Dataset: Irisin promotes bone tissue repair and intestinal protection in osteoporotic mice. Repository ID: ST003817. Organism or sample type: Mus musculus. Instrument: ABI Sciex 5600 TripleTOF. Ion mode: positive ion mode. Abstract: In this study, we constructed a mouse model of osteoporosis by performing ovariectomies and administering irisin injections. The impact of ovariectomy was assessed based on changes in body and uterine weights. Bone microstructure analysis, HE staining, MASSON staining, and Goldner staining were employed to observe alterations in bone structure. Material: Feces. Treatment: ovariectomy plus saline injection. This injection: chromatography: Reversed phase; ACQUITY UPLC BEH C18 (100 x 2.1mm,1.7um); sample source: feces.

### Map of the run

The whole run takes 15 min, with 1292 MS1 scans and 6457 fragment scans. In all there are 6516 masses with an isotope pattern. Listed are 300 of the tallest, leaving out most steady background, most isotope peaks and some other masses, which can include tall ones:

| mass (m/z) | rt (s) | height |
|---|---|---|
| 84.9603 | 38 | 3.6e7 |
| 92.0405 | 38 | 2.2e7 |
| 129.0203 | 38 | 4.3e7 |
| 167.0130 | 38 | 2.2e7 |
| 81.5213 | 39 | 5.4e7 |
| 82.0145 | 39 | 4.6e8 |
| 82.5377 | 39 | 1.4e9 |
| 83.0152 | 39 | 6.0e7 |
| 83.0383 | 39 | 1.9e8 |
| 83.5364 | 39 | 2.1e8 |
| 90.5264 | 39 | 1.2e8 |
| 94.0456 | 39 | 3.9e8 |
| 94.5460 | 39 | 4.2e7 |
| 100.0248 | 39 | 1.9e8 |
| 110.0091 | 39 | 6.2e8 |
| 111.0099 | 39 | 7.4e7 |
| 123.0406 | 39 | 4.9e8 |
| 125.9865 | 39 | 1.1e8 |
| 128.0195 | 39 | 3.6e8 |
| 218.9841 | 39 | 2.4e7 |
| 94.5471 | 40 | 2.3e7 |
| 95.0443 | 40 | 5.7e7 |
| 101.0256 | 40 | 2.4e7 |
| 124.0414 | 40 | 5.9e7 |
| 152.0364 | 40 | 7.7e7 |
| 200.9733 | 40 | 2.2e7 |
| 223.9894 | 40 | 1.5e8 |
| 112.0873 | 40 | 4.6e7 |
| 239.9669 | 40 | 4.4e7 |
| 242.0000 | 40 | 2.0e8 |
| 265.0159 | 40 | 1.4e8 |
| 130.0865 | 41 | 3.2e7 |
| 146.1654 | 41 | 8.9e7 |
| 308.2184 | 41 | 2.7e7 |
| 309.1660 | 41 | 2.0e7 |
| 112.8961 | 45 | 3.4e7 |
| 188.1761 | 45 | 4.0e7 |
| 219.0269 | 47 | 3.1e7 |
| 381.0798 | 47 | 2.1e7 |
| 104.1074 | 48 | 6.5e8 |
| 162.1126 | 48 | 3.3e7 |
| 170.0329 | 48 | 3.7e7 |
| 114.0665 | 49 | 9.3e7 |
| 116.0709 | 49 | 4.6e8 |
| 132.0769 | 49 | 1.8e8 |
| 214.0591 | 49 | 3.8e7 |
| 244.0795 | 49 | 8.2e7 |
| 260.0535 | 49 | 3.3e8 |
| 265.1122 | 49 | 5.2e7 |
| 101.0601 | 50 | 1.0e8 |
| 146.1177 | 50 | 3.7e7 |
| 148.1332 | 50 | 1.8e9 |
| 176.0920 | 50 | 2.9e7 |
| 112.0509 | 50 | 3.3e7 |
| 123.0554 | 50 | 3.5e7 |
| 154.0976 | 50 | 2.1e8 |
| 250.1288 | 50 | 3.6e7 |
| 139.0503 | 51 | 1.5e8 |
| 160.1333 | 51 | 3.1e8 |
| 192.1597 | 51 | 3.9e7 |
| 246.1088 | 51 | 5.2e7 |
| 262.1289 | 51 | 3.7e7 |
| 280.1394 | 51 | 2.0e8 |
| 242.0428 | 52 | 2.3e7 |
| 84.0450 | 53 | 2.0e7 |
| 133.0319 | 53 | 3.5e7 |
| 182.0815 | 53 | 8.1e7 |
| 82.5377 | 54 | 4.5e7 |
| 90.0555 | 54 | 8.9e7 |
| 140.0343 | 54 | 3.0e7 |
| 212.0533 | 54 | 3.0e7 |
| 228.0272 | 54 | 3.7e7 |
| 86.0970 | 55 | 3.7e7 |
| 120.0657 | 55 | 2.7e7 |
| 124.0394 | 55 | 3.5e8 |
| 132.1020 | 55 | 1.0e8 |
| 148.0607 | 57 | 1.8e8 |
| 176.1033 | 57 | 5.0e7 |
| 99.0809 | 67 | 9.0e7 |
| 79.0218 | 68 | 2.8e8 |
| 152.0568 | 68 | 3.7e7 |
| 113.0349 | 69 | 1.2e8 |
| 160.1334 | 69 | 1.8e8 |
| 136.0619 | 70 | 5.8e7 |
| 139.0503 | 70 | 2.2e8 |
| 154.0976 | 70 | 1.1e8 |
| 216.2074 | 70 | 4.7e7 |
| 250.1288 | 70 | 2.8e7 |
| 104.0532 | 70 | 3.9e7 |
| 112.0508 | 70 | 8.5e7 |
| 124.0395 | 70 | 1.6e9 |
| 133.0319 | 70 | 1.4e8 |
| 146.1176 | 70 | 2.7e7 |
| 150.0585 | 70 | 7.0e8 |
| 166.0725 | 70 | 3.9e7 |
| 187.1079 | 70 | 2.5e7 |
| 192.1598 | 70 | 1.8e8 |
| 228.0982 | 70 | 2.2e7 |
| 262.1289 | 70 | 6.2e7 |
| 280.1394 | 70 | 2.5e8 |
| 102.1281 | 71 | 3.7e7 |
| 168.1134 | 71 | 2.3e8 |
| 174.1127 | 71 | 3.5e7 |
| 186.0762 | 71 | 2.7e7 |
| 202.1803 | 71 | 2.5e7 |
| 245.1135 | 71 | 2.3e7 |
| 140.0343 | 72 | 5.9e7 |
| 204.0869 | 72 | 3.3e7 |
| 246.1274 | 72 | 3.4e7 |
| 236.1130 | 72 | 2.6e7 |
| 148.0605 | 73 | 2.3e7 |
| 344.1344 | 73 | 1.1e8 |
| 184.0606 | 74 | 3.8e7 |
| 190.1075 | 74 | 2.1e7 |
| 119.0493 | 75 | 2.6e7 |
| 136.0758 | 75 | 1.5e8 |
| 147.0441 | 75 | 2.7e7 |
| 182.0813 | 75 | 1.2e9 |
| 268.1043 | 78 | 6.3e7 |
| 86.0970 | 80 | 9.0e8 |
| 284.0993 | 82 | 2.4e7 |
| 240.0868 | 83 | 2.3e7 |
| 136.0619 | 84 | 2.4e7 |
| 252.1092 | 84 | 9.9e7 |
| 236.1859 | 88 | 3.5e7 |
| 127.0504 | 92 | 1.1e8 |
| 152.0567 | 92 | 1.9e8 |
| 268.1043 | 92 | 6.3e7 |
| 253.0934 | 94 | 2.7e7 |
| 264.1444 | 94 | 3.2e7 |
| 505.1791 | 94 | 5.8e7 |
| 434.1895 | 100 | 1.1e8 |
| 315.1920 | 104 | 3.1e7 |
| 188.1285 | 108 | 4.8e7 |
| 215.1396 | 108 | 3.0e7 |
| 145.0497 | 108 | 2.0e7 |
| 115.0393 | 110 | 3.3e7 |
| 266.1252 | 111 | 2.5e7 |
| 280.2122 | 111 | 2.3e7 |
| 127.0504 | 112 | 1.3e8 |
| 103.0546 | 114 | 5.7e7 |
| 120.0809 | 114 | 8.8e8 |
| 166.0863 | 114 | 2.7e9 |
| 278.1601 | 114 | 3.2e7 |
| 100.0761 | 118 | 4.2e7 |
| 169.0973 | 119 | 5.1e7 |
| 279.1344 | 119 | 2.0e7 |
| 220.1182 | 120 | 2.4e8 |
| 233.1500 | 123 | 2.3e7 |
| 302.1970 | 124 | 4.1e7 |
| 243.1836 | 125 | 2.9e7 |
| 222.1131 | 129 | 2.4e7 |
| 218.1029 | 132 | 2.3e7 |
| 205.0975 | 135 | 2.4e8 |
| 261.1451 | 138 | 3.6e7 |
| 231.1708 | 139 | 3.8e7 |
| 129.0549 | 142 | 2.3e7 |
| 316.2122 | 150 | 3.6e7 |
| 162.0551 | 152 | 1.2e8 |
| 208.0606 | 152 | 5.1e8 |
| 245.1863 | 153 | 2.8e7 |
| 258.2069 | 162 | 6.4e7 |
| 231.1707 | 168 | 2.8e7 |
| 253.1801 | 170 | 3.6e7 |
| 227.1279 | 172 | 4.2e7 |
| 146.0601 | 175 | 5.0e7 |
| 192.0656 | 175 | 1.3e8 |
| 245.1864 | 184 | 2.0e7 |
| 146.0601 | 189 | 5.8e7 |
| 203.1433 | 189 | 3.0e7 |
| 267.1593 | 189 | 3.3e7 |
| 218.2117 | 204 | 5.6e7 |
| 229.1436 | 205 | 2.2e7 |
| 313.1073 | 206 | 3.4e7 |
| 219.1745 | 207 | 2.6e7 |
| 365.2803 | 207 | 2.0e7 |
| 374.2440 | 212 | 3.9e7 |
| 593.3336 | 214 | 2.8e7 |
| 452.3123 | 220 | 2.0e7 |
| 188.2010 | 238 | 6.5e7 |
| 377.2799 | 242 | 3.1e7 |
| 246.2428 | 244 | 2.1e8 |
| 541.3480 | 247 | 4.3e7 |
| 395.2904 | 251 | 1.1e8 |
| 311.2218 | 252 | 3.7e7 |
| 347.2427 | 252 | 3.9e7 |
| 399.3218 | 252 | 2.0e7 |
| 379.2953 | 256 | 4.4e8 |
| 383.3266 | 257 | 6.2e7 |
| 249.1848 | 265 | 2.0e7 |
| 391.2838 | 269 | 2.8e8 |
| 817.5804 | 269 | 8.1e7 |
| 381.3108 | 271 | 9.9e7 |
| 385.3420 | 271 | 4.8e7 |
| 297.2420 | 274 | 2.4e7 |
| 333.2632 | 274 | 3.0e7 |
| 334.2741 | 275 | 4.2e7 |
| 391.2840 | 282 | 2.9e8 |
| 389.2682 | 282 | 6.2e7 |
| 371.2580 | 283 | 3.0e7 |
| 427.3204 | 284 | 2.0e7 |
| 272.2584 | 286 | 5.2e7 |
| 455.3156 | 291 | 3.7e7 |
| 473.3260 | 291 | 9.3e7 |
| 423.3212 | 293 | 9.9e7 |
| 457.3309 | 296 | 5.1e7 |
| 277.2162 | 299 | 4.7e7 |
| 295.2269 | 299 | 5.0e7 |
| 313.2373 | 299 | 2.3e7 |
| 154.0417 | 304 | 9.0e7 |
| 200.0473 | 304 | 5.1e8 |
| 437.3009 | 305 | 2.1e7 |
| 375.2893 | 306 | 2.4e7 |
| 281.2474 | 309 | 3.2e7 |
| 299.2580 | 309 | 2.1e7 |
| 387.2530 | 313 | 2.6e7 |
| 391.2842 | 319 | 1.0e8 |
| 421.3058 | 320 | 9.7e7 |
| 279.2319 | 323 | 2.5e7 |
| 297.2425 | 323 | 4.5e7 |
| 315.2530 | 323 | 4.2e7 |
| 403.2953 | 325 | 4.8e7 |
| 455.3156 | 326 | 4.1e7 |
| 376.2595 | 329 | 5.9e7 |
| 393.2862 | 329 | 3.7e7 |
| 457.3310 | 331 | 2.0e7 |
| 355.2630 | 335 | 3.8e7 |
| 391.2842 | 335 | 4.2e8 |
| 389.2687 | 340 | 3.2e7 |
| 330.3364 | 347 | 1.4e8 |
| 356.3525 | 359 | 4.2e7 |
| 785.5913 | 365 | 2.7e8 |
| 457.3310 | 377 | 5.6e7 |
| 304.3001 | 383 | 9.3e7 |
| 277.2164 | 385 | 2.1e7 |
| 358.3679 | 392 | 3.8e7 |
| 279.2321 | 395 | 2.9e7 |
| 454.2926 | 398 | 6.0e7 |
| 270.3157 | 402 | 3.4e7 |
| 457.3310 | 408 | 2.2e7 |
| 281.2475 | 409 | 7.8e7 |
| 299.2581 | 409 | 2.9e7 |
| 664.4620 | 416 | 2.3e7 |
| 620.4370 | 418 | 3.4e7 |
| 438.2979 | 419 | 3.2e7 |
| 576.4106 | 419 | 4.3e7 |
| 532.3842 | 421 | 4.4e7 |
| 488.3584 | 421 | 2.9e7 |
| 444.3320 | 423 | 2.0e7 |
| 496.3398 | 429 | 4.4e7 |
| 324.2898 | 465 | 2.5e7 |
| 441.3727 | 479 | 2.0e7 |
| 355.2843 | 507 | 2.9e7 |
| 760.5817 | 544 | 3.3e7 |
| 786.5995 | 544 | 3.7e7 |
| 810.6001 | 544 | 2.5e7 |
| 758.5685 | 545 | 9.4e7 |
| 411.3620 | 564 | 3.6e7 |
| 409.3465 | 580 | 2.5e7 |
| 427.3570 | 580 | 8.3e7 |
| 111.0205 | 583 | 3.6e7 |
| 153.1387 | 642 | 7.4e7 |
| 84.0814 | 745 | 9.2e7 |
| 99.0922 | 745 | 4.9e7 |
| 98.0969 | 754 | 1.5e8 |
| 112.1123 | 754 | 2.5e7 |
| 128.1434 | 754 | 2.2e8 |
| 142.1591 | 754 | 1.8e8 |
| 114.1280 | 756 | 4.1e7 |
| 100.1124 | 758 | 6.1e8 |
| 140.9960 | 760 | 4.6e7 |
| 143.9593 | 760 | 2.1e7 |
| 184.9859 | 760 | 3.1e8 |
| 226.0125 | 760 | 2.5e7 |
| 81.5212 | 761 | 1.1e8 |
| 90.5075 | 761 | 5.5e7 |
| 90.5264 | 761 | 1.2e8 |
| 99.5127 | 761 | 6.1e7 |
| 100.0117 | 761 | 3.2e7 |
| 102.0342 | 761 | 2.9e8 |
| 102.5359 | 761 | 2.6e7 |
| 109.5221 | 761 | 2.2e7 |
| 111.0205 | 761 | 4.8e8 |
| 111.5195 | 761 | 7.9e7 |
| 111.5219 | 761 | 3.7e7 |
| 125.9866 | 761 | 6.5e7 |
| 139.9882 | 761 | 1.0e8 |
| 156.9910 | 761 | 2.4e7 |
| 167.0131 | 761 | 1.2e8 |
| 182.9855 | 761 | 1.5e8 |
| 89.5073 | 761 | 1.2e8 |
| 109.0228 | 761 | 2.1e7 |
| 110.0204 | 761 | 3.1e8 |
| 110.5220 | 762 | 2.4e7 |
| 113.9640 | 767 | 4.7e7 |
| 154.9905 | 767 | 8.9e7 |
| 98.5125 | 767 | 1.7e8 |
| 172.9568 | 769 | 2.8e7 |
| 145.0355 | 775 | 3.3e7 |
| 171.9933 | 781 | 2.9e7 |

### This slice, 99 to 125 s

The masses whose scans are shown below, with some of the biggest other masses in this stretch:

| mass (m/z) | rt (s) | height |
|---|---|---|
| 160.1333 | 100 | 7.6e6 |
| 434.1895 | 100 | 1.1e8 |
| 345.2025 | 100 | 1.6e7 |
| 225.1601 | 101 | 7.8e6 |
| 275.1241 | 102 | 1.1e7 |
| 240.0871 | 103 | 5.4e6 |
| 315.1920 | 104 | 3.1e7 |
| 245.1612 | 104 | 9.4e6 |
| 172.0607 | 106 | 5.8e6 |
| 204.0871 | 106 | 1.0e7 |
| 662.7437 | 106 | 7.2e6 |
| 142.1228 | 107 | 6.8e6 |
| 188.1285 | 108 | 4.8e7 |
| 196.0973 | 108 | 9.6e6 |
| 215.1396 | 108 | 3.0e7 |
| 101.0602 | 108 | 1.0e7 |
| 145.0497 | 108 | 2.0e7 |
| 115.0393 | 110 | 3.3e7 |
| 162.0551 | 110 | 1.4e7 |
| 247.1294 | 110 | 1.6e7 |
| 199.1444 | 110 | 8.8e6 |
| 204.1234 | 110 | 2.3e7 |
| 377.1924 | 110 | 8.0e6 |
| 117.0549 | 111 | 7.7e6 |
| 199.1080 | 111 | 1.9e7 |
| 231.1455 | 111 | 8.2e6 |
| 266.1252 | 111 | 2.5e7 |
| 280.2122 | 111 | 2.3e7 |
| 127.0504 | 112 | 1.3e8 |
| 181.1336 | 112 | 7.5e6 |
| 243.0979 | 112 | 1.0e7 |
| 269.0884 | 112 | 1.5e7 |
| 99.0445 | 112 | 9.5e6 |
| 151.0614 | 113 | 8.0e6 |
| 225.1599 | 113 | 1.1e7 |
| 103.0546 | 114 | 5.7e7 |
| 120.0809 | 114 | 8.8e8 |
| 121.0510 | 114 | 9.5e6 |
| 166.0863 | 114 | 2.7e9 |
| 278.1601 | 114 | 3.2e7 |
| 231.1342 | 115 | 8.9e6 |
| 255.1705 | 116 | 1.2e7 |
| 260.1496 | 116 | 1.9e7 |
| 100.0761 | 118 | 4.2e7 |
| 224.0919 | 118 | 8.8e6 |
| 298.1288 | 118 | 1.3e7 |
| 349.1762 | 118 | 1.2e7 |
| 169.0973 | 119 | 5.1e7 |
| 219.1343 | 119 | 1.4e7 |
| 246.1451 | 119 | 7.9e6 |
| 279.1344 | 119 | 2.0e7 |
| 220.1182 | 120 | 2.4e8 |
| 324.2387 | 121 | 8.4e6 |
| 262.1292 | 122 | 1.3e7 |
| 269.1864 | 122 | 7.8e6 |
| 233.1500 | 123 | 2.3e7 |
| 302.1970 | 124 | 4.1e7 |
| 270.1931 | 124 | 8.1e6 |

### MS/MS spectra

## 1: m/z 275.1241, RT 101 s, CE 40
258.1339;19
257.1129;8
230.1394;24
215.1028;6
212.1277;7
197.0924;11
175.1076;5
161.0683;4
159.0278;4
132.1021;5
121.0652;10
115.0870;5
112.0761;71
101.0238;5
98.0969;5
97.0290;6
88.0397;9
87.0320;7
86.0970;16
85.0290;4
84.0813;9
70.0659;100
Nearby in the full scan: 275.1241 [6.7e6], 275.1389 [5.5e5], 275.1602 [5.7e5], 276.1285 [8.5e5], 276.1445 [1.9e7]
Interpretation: Best ion formula, uncertain: C11H19N2O6+. Estimated probability 0.76.
Peaks: 70.0659 C4H8N+; 84.0813 C5H10N+; 85.0290 C4H5O2+; 86.0970 C5H12N+; 88.0397 C3H6NO2+; 97.0290 C5H5O2+; 98.0969 C6H12N+; 101.0238 C4H5O3+; 112.0761 C6H10NO+; 115.0870 C5H11N2O+; 121.0652 C8H9O+; 132.1021 C6H14NO2+; 175.1076 C7H15N2O3+; 197.0924 C9H13N2O3+; 215.1028 C9H15N2O4+

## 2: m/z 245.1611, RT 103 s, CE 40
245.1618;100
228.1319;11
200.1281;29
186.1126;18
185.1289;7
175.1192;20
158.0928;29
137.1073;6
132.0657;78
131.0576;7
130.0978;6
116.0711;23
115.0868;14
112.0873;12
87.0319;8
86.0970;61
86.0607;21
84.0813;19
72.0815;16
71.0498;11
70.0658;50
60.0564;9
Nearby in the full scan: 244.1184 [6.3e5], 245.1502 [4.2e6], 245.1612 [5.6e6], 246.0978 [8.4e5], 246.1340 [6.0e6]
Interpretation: C10H21N4O3+; most likely C10H20N4O3 as [M+H]+. No structure assigned. Estimated probability 0.89. Likely class: Carboxylic acids and derivatives.
Peaks: 70.0658 C4H8N+; 71.0498 C4H7O+; 72.0815 C4H10N+; 84.0813 C5H10N+; 86.0607 C4H8NO+; 86.0970 C5H12N+; 112.0873 C5H10N3+; 115.0868 C5H11N2O+; 116.0711 C5H10NO2+; 130.0978 C5H12N3O+; 132.0657 C5H10NO3+; 137.1073 C8H13N2+; 158.0928 C6H12N3O2+; 175.1192 C6H15N4O2+; 185.1289 C9H17N2O2+; 186.1126 C9H16NO3+; 245.1618 C10H21N4O3+ precursor

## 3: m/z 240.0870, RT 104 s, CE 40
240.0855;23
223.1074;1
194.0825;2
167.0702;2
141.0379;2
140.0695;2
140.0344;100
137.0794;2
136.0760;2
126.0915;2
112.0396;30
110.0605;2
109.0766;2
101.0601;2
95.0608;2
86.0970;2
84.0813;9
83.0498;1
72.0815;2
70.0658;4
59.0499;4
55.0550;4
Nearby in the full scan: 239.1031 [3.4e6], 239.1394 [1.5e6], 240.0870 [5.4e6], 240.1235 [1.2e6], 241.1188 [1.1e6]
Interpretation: C11H14NO5+; most likely C11H13NO5 as [M+H]+. No structure assigned. Estimated probability 0.92. Likely class: Pyridines and derivatives.
Peaks: 55.0550 C4H7+; 84.0813 C5H10N+; 112.0396 C5H6NO2+; 140.0344 C6H6NO3+; 240.0855 C11H14NO5+ precursor

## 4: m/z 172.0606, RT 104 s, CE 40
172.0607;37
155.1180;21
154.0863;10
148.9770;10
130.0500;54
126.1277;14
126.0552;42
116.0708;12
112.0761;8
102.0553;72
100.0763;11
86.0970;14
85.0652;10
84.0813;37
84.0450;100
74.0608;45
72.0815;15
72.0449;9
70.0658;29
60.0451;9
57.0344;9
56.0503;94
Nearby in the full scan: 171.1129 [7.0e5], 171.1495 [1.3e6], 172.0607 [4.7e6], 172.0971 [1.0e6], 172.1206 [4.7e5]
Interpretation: The ion is C7H10NO4+. Estimated probability 0.98.
Ranked candidates: CC(=O)C(=O)NC(C(=O)O)C(C)O as [M+H-H2O]+ (in silico) (0.09); 2-oxo-N-[(3S)-2-oxooxolan-3-yl]propanamide, CC(=O)C(=O)NC1CCOC1=O as [M+H]+ (0.07); 3-hydroxy-2-(prop-2-ynoylamino)butanoic acid, C#CC(=O)NC(C(=O)O)C(C)O as [M+H]+ (0.03); other (0.81)
Peaks: 56.0503 C3H6N+; 57.0344 C3H5O+; 60.0451 C2H6NO+; 70.0658 C4H8N+; 72.0449 C3H6NO+; 72.0815 C4H10N+; 74.0608 C3H8NO+; 84.0450 C4H6NO+; 84.0813 C5H10N+; 85.0652 C5H9O+; 100.0763 C5H10NO+; 102.0553 C4H8NO2+; 116.0708 C5H10NO2+; 126.0552 C6H8NO2+; 130.0500 C5H8NO3+; 172.0607 C7H10NO4+ precursor

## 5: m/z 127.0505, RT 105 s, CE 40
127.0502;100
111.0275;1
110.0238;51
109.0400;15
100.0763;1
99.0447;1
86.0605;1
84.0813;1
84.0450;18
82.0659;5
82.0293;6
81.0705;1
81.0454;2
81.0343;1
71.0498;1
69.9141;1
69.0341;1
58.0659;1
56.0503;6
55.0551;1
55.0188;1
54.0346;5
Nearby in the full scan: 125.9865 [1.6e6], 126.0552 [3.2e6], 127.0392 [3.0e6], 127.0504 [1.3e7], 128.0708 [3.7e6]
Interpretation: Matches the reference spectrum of Thymine. Formula C5H6N2O2, ion [M+H]+, structure Cc1c[nH]c(=O)[nH]c1=O. Isomers are not excluded.
Peaks: 54.0346 C3H4N+; 56.0503 C3H6N+; 81.0454 C4H5N2+; 82.0293 C4H4NO+; 84.0450 C4H6NO+; 109.0400 C5H5N2O+; 110.0238 C5H4NO2+; 127.0502 C5H7N2O2+ precursor

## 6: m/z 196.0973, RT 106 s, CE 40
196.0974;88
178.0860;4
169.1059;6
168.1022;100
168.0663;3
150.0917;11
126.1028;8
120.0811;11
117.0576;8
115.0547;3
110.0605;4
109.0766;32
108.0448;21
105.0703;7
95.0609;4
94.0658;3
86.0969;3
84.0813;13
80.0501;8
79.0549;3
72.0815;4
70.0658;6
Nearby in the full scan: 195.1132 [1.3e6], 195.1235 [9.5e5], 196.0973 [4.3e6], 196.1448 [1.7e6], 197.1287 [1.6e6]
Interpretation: C10H14NO3+; most likely C10H13NO3 as [M+H]+. No structure assigned. Estimated probability 0.87. Likely class: Pyridines and derivatives.
Peaks: 70.0658 C4H8N+; 72.0815 C4H10N+; 80.0501 C5H6N+; 84.0813 C5H10N+; 105.0703 C8H9+; 108.0448 C6H6NO+; 110.0605 C6H8NO+; 120.0811 C8H10N+; 150.0917 C9H12NO+; 168.1022 C9H14NO2+; 178.0860 C10H12NO2+; 196.0974 C10H14NO3+ precursor

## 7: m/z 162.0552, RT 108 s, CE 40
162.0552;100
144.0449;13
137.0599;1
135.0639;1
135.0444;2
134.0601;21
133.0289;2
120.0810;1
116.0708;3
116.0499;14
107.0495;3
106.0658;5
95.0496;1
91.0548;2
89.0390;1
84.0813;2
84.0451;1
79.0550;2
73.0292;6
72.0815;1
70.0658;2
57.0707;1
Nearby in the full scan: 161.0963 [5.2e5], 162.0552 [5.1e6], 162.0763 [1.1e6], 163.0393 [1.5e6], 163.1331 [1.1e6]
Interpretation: C9H8NO2+; most likely C9H7NO2 as [M+H]+. No structure assigned. Estimated probability 0.91. Likely class: Quinolines and derivatives.
Ranked candidates for C9H7NO2 [M+H]+: Quinoline-4,8-diol, Oc1ccnc2c(O)cccc12 (0.06); quinoline-2,6-diol, Oc1ccc2nc(O)ccc2c1 (0.05); 1,5-isoquinolinediol, O=c1[nH]ccc2c(O)cccc12 (0.04); 4,6-Dihydroxyquinoline, O=c1cc[nH]c2ccc(O)cc12 (0.04); other (0.81)
Peaks: 73.0292 C3H5O2+; 79.0550 C6H7+; 89.0390 C7H5+; 91.0548 C7H7+; 95.0496 C6H7O+; 106.0658 C7H8N+; 107.0495 C7H7O+; 116.0499 C8H6N+; 133.0289 C8H5O2+; 134.0601 C8H8NO+; 135.0444 C8H7O2+; 144.0449 C9H6NO+; 162.0552 C9H8NO2+ precursor

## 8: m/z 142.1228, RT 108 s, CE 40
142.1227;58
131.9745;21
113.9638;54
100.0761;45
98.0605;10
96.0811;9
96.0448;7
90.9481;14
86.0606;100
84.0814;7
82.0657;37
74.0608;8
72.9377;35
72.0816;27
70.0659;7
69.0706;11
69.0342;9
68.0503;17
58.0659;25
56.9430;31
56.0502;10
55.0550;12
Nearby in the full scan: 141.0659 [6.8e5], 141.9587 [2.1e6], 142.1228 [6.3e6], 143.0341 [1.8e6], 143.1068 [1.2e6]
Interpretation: The ion is C8H16NO+. May be an in-source fragment. Estimated probability 0.98.
Peaks: 55.0550 C4H7+; 56.0502 C3H6N+; 58.0659 C3H8N+; 68.0503 C4H6N+; 69.0342 C4H5O+; 69.0706 C5H9+; 70.0659 C4H8N+; 72.0816 C4H10N+; 74.0608 C3H8NO+; 82.0657 C5H8N+; 84.0814 C5H10N+; 86.0606 C4H8NO+; 96.0811 C6H10N+; 98.0605 C5H8NO+; 100.0761 C5H10NO+; 142.1227 C8H16NO+ precursor

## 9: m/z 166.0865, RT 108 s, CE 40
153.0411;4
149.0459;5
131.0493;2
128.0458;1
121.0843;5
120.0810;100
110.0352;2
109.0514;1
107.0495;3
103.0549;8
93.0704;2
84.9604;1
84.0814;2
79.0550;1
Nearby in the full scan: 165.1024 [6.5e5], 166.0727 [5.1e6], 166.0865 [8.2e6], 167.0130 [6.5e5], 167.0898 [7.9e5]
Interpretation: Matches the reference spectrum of Phenylalanine. Formula C9H11NO2, ion [M+H]+, structure NC(Cc1ccccc1)C(=O)O. Belongs to Organic acids and derivatives / Carboxylic acids and derivatives.
Peaks: 79.0550 C6H7+; 93.0704 C7H9+; 103.0549 C8H7+; 107.0495 C7H7O+; 120.0810 C8H10N+; 131.0493 C9H7O+

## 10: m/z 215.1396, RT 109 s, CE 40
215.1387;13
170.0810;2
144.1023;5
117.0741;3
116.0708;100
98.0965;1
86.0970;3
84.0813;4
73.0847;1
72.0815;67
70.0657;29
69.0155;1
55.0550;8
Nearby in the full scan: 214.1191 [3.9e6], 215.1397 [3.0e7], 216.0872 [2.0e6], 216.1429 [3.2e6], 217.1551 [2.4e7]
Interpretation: Valylproline, C10H18N2O3, [M+H]+, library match (level 2). SMILES CC(C)C(N)C(=O)N1CCCC1C(=O)O.
Peaks: 55.0550 C4H7+; 70.0657 C4H8N+ pyrrolinium (proline/pyrrolidine immonium); 72.0815 C4H10N+ valine immonium; 84.0813 C5H10N+; 86.0970 C5H12N+; 116.0708 C5H10NO2+ from *N1CCCC1C(=O)O; 170.0810 C8H12NO3+; 215.1387 C10H19N2O3+ precursor

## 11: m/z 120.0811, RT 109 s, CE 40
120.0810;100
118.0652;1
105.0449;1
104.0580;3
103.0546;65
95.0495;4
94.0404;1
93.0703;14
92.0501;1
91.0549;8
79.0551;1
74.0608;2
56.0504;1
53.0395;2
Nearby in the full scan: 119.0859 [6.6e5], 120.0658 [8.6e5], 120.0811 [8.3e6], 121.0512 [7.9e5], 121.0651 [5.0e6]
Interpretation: The ion is C8H10N+. May be an in-source fragment. Estimated probability 1.00.
Peaks: 91.0549 C7H7+; 93.0703 C7H9+; 103.0546 C8H7+; 120.0810 C8H10N+ precursor

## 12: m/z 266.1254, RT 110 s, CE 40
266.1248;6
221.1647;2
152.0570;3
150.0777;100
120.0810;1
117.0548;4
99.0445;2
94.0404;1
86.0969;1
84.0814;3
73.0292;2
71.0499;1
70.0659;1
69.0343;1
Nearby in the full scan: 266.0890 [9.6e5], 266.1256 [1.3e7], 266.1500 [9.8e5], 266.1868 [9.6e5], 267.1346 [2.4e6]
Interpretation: C11H16N5O3+; most likely C11H15N5O3 as [M+H]+. No structure assigned. Estimated probability 0.96.
Ranked candidates for C11H15N5O3 [M+H]+: N6-Methyl-deoxyadenosine, CNc1ncnc2c1ncn2C1CC(O)C(CO)O1 (0.22); other (0.78)
Peaks: 117.0548 C5H9O3+; 150.0777 C6H8N5+; 266.1248 C11H16N5O3+ precursor

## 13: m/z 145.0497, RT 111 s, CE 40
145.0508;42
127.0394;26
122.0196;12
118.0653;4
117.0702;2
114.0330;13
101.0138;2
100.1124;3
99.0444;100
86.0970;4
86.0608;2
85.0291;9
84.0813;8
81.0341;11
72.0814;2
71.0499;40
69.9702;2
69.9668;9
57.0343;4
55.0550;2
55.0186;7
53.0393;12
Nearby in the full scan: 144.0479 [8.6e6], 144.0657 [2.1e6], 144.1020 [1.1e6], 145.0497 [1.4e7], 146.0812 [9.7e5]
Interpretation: The ion is C6H9O4+. Estimated probability 1.00.
Peaks: 53.0393 C4H5+; 55.0186 C3H3O+; 71.0499 C4H7O+; 81.0341 C5H5O+; 85.0291 C4H5O2+; 99.0444 C5H7O2+; 127.0394 C6H7O3+; 145.0508 C6H9O4+ precursor

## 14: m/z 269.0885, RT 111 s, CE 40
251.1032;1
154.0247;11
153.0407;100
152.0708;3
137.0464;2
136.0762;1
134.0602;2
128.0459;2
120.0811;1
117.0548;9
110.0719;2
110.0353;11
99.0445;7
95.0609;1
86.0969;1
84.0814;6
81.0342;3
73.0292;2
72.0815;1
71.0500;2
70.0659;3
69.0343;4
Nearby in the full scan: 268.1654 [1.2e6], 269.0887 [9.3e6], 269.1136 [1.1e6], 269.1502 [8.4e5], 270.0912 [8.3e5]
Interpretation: C10H13N4O5+; most likely C10H12N4O5 as [M+H]+. No structure assigned. Estimated probability 0.97. Likely class: Purine nucleosides.
Ranked candidates for C10H12N4O5 [M+H]+: O=c1[nH]c(=O)c2ncn(C3CC(O)C(CO)O3)c2[nH]1 (0.06); xanthosine, O=c1nc(O)c2c(ncn2C2CC(O)C(CO)O2)[nH]1 (0.04); other (0.90)
Peaks: 69.0343 C4H5O+; 84.0814 C5H10N+; 99.0445 C5H7O2+; 110.0353 C4H4N3O+; 117.0548 C5H9O3+; 153.0407 C5H5N4O2+; 154.0247 C5H4N3O3+

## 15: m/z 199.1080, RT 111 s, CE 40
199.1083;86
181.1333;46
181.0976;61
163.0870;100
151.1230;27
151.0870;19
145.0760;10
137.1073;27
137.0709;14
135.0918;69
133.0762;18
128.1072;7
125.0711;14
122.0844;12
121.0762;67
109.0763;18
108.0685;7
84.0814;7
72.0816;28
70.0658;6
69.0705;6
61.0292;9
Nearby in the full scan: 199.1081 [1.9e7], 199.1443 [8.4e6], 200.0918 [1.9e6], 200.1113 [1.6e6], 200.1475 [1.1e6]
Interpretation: C9H15N2O3+; most likely C9H14N2O3 as [M+H]+. No structure assigned. Estimated probability 0.94. Likely class: Diazines.
Ranked candidates for C9H14N2O3 [M+H]+: 2-Methyl-3-(2',3',4'-trihydroxybutyl)pyrazine, Cc1nccnc1CC(O)C(O)CO (0.26); 4-(6-methylpyrazin-2-yl)butane-1,2,3-triol, Cc1cncc(CC(O)C(O)CO)n1 (0.22); other (0.52)
Peaks: 61.0292 C2H5O2+; 69.0705 C5H9+; 70.0658 C4H8N+; 72.0816 C4H10N+; 84.0814 C5H10N+; 109.0763 C6H9N2+; 121.0762 C7H9N2+; 122.0844 C7H10N2+•; 125.0711 C6H9N2O+; 128.1072 C7H14NO+; 133.0762 C8H9N2+; 135.0918 C8H11N2+; 137.0709 C7H9N2O+; 137.1073 C8H13N2+; 145.0760 C9H9N2+; 151.0870 C8H11N2O+; 163.0870 C9H11N2O+; 181.0976 C9H13N2O2+; 199.1083 C9H15N2O3+ precursor

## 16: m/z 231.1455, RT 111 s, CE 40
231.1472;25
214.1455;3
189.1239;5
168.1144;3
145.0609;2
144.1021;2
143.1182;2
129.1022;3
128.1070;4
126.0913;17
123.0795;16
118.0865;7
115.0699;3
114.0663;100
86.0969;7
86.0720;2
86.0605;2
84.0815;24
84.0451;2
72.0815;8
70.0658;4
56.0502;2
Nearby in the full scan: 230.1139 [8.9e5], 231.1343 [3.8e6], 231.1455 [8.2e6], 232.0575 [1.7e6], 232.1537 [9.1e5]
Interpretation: C9H19N4O3+; most likely C9H18N4O3 as [M+H]+. No structure assigned. Estimated probability 0.96. Likely class: Carboxylic acids and derivatives.
Peaks: 70.0658 C4H8N+; 72.0815 C4H10N+; 84.0815 C5H10N+; 86.0969 C5H12N+; 114.0663 C4H8N3O+; 118.0865 C5H12NO2+; 123.0795 C6H9N3+•; 126.0913 C7H12NO+; 128.1070 C7H14NO+; 189.1239 C8H17N2O3+; 231.1472 C9H19N4O3+ precursor

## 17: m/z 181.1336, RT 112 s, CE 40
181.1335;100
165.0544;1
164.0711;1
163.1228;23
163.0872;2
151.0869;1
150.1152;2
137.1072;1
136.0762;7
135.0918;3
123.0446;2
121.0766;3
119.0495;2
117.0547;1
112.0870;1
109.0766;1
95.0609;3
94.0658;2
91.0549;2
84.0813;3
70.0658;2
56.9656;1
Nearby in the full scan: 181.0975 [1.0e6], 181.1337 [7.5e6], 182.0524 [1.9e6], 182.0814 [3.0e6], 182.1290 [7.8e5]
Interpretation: The ion is C10H17N2O+. Estimated probability 0.94.
Peaks: 70.0658 C4H8N+; 84.0813 C5H10N+; 91.0549 C7H7+; 94.0658 C6H8N+; 95.0609 C5H7N2+; 109.0766 C6H9N2+; 121.0766 C7H9N2+; 135.0918 C8H11N2+; 136.0762 C8H10NO+; 137.1072 C8H13N2+; 151.0869 C8H11N2O+; 163.1228 C10H15N2+; 181.1335 C10H17N2O+ precursor

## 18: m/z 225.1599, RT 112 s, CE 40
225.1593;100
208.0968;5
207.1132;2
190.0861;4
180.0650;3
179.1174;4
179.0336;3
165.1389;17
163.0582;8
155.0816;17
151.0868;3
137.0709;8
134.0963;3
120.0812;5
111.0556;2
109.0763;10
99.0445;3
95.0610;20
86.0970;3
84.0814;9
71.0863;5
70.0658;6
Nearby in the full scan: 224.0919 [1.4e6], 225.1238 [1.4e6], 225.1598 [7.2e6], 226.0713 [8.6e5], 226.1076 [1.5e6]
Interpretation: The ion is C12H21N2O2+. This ion alone may not settle the call. Estimated probability 0.91.
Peaks: 70.0658 C4H8N+; 71.0863 C5H11+; 84.0814 C5H10N+; 86.0970 C5H12N+; 95.0610 C5H7N2+; 99.0445 C5H7O2+; 109.0763 C6H9N2+; 111.0556 C5H7N2O+; 120.0812 C8H10N+; 134.0963 C9H12N+; 137.0709 C7H9N2O+; 151.0868 C8H11N2O+; 155.0816 C7H11N2O2+; 165.1389 C10H17N2+; 225.1593 C12H21N2O2+ precursor

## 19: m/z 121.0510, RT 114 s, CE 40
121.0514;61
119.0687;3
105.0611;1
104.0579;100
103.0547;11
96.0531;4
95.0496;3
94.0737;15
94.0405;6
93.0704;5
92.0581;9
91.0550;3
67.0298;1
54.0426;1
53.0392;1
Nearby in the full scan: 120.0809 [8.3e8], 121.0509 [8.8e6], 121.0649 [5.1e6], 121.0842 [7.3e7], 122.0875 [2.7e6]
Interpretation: Best ion formula, uncertain: C5H5N4+. This spectrum alone may not be enough to confirm it. The spectrum may be mixed.

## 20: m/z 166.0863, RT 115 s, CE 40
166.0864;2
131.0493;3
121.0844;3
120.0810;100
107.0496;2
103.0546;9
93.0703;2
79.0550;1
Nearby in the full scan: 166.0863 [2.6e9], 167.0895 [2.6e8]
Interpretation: [M+H]+ of Phenylalanine (C9H11NO2); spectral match. NC(Cc1ccccc1)C(=O)O Regioisomers cannot be ruled out by MS2.
Peaks: 79.0550 C6H7+; 93.0703 C7H9+; 103.0546 C8H7+; 107.0496 C7H7O+; 120.0810 C8H10N+; 131.0493 C9H7O+; 166.0864 C9H12NO2+ precursor

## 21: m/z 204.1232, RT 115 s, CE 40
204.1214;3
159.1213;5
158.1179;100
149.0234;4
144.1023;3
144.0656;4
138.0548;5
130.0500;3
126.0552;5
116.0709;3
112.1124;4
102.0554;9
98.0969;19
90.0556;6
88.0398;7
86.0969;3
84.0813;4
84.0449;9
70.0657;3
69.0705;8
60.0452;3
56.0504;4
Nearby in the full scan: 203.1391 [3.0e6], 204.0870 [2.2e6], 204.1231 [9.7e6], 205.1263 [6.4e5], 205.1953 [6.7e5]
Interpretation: The ion is C9H18NO4+. Estimated probability 1.00.
Peaks: 56.0504 C3H6N+; 69.0705 C5H9+; 84.0449 C4H6NO+; 84.0813 C5H10N+; 88.0398 C3H6NO2+; 90.0556 C3H8NO2+; 98.0969 C6H12N+; 102.0554 C4H8NO2+; 126.0552 C6H8NO2+; 138.0548 C7H8NO2+; 144.0656 C6H10NO3+; 158.1179 C8H16NO2+

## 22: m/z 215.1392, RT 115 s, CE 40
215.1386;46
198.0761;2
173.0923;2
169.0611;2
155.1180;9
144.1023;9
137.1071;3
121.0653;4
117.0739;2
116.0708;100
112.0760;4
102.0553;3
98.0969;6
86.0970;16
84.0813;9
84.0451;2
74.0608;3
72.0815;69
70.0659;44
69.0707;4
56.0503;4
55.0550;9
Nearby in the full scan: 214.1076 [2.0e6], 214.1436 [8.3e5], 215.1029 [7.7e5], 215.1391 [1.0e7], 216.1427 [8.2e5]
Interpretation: Tentative: Valylproline (C10H18N2O3, [M+H]+), CC(C)C(N)C(=O)N1CCCC1C(=O)O, or a close isomer. Compound class: Organic acids and derivatives > Carboxylic acids and derivatives.
Peaks: 55.0550 C4H7+; 70.0659 C4H8N+; 72.0815 C4H10N+; 74.0608 C3H8NO+; 84.0451 C4H6NO+; 84.0813 C5H10N+; 86.0970 C5H12N+; 116.0708 C5H10NO2+; 215.1386 C10H19N2O3+ precursor

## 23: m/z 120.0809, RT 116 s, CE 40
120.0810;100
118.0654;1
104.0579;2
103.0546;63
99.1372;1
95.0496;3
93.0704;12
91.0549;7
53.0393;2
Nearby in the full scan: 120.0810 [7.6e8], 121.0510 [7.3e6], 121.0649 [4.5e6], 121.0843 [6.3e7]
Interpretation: Comes out with scan 20, which has this ion among its fragments, so it may be a piece formed before the scan. Going by this scan only: The ion is C8H10N+. May be an in-source fragment. Estimated probability 1.00.
Peaks: 91.0549 C7H7+; 93.0704 C7H9+; 103.0546 C8H7+; 120.0810 C8H10N+ precursor

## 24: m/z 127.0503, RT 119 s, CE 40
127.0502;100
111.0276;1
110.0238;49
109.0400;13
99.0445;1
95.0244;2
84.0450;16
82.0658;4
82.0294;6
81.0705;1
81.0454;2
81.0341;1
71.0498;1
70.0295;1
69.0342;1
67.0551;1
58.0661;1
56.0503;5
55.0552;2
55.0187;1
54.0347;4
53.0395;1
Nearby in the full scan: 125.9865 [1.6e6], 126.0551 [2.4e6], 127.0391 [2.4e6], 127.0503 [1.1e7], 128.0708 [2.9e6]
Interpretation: Level 2: Thymine | C5H6N2O2 | [M+H]+ | Cc1c[nH]c(=O)[nH]c1=O. Belongs to Diazines.
Peaks: 54.0347 C3H4N+; 56.0503 C3H6N+; 81.0454 C4H5N2+; 82.0294 C4H4NO+; 84.0450 C4H6NO+; 109.0400 C5H5N2O+; 110.0238 C5H4NO2+; 127.0502 C5H7N2O2+ precursor

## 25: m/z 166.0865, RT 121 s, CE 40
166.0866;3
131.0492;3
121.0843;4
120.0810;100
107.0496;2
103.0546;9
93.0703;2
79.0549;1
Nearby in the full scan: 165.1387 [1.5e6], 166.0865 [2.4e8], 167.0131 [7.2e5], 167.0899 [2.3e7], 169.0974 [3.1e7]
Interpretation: Neutral formula C9H11NO2 ([M+H]+); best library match Phenylalanine, SMILES NC(Cc1ccccc1)C(=O)O. Stereochemistry is not determined.
Peaks: 79.0549 C6H7+; 93.0703 C7H9+; 103.0546 C8H7+; 107.0496 C7H7O+; 120.0810 C8H10N+; 131.0492 C9H7O+; 166.0866 C9H12NO2+ precursor

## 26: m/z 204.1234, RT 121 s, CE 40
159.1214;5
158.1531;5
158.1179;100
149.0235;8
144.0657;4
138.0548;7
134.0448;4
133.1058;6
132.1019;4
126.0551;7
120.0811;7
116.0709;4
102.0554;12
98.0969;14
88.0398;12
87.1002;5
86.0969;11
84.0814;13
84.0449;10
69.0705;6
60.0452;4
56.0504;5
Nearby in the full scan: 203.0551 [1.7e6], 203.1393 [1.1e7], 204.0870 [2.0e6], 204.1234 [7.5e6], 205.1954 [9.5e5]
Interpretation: The ion is C9H18NO4+. Estimated probability 1.00. Likely class: Carboxylic acids and derivatives.
Peaks: 56.0504 C3H6N+; 60.0452 C2H6NO+; 69.0705 C5H9+; 84.0449 C4H6NO+; 84.0814 C5H10N+; 86.0969 C5H12N+; 88.0398 C3H6NO2+; 98.0969 C6H12N+; 102.0554 C4H8NO2+; 120.0811 C8H10N+; 126.0551 C6H8NO2+; 132.1019 C6H14NO2+; 134.0448 C4H8NO4+; 138.0548 C7H8NO2+; 144.0657 C6H10NO3+; 158.1179 C8H16NO2+

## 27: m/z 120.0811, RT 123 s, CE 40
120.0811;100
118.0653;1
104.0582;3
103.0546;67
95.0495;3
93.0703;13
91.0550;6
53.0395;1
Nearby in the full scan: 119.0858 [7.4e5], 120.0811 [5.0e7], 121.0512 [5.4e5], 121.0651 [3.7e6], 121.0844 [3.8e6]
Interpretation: Elutes with scan 20, which has this ion among its fragments, so it may be a piece broken off in the ion source. Without that clue: The ion is C8H10N+. May be an in-source fragment. Estimated probability 1.00.
Peaks: 91.0550 C7H7+; 93.0703 C7H9+; 103.0546 C8H7+; 120.0811 C8H10N+ precursor

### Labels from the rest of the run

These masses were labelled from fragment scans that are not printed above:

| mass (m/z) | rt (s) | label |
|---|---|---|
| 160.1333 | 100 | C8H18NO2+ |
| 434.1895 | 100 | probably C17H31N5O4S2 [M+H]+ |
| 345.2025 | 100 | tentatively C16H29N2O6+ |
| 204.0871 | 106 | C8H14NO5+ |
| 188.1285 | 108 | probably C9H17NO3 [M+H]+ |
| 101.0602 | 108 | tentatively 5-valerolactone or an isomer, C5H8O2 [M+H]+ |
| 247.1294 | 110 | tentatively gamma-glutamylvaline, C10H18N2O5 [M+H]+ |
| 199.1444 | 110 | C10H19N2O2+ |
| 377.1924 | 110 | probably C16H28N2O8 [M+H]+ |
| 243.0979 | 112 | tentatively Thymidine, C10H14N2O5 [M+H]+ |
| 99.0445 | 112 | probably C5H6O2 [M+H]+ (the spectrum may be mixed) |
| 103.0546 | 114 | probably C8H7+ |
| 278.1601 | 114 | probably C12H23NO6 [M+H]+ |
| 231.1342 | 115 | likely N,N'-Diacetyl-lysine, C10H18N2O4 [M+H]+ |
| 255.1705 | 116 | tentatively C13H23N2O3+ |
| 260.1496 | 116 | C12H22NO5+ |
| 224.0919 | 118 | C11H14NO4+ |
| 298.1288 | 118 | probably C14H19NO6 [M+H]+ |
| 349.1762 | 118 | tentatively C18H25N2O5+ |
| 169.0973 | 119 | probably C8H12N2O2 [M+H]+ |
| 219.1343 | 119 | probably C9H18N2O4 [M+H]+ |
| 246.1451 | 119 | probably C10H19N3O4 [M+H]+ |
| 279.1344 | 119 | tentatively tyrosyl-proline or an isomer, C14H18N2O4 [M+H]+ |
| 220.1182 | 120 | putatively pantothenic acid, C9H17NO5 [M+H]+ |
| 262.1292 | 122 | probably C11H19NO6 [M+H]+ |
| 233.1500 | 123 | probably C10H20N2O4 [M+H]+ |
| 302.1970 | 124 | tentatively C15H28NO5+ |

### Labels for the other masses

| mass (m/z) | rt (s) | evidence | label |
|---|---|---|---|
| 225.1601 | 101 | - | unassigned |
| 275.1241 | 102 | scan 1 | tentatively C11H19N2O6+ |
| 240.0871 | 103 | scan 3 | probably C11H13NO5 [M+H]+ |
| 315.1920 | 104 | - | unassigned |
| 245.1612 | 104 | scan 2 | probably C10H20N4O3 [M+H]+ |
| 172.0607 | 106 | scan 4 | C7H10NO4+ |
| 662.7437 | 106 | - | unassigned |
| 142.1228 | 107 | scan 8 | probably C8H16NO+ |
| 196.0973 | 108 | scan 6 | probably C10H13NO3 [M+H]+ |
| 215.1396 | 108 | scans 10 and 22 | putatively Valylproline, C10H18N2O3 [M+H]+ |
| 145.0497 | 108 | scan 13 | C6H9O4+ |
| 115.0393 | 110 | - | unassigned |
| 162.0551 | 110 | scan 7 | probably C9H7NO2 [M+H]+ |
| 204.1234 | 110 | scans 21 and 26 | C9H18NO4+ |
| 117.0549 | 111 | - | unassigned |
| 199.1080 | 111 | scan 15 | probably C9H14N2O3 [M+H]+ |
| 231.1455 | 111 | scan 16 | probably C9H18N4O3 [M+H]+ |
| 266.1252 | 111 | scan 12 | probably C11H15N5O3 [M+H]+ |
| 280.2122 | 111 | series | likely a PEG-type polymer or detergent, one of a series 44.026 Da apart in neutral mass |
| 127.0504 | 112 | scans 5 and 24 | putatively Thymine, C5H6N2O2 [M+H]+ |
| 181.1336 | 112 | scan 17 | C10H17N2O+ |
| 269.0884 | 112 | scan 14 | probably C10H12N4O5 [M+H]+ |
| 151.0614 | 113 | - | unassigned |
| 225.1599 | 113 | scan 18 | probably C12H21N2O2+ |
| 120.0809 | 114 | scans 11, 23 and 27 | C8H10N+ |
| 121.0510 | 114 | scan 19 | tentatively C5H5N4+ (the spectrum may be mixed) |
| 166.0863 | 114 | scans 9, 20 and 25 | putatively Phenylalanine, C9H11NO2 [M+H]+ |
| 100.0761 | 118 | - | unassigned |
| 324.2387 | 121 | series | likely a PEG-type polymer or detergent, one of a series 44.026 Da apart in neutral mass |
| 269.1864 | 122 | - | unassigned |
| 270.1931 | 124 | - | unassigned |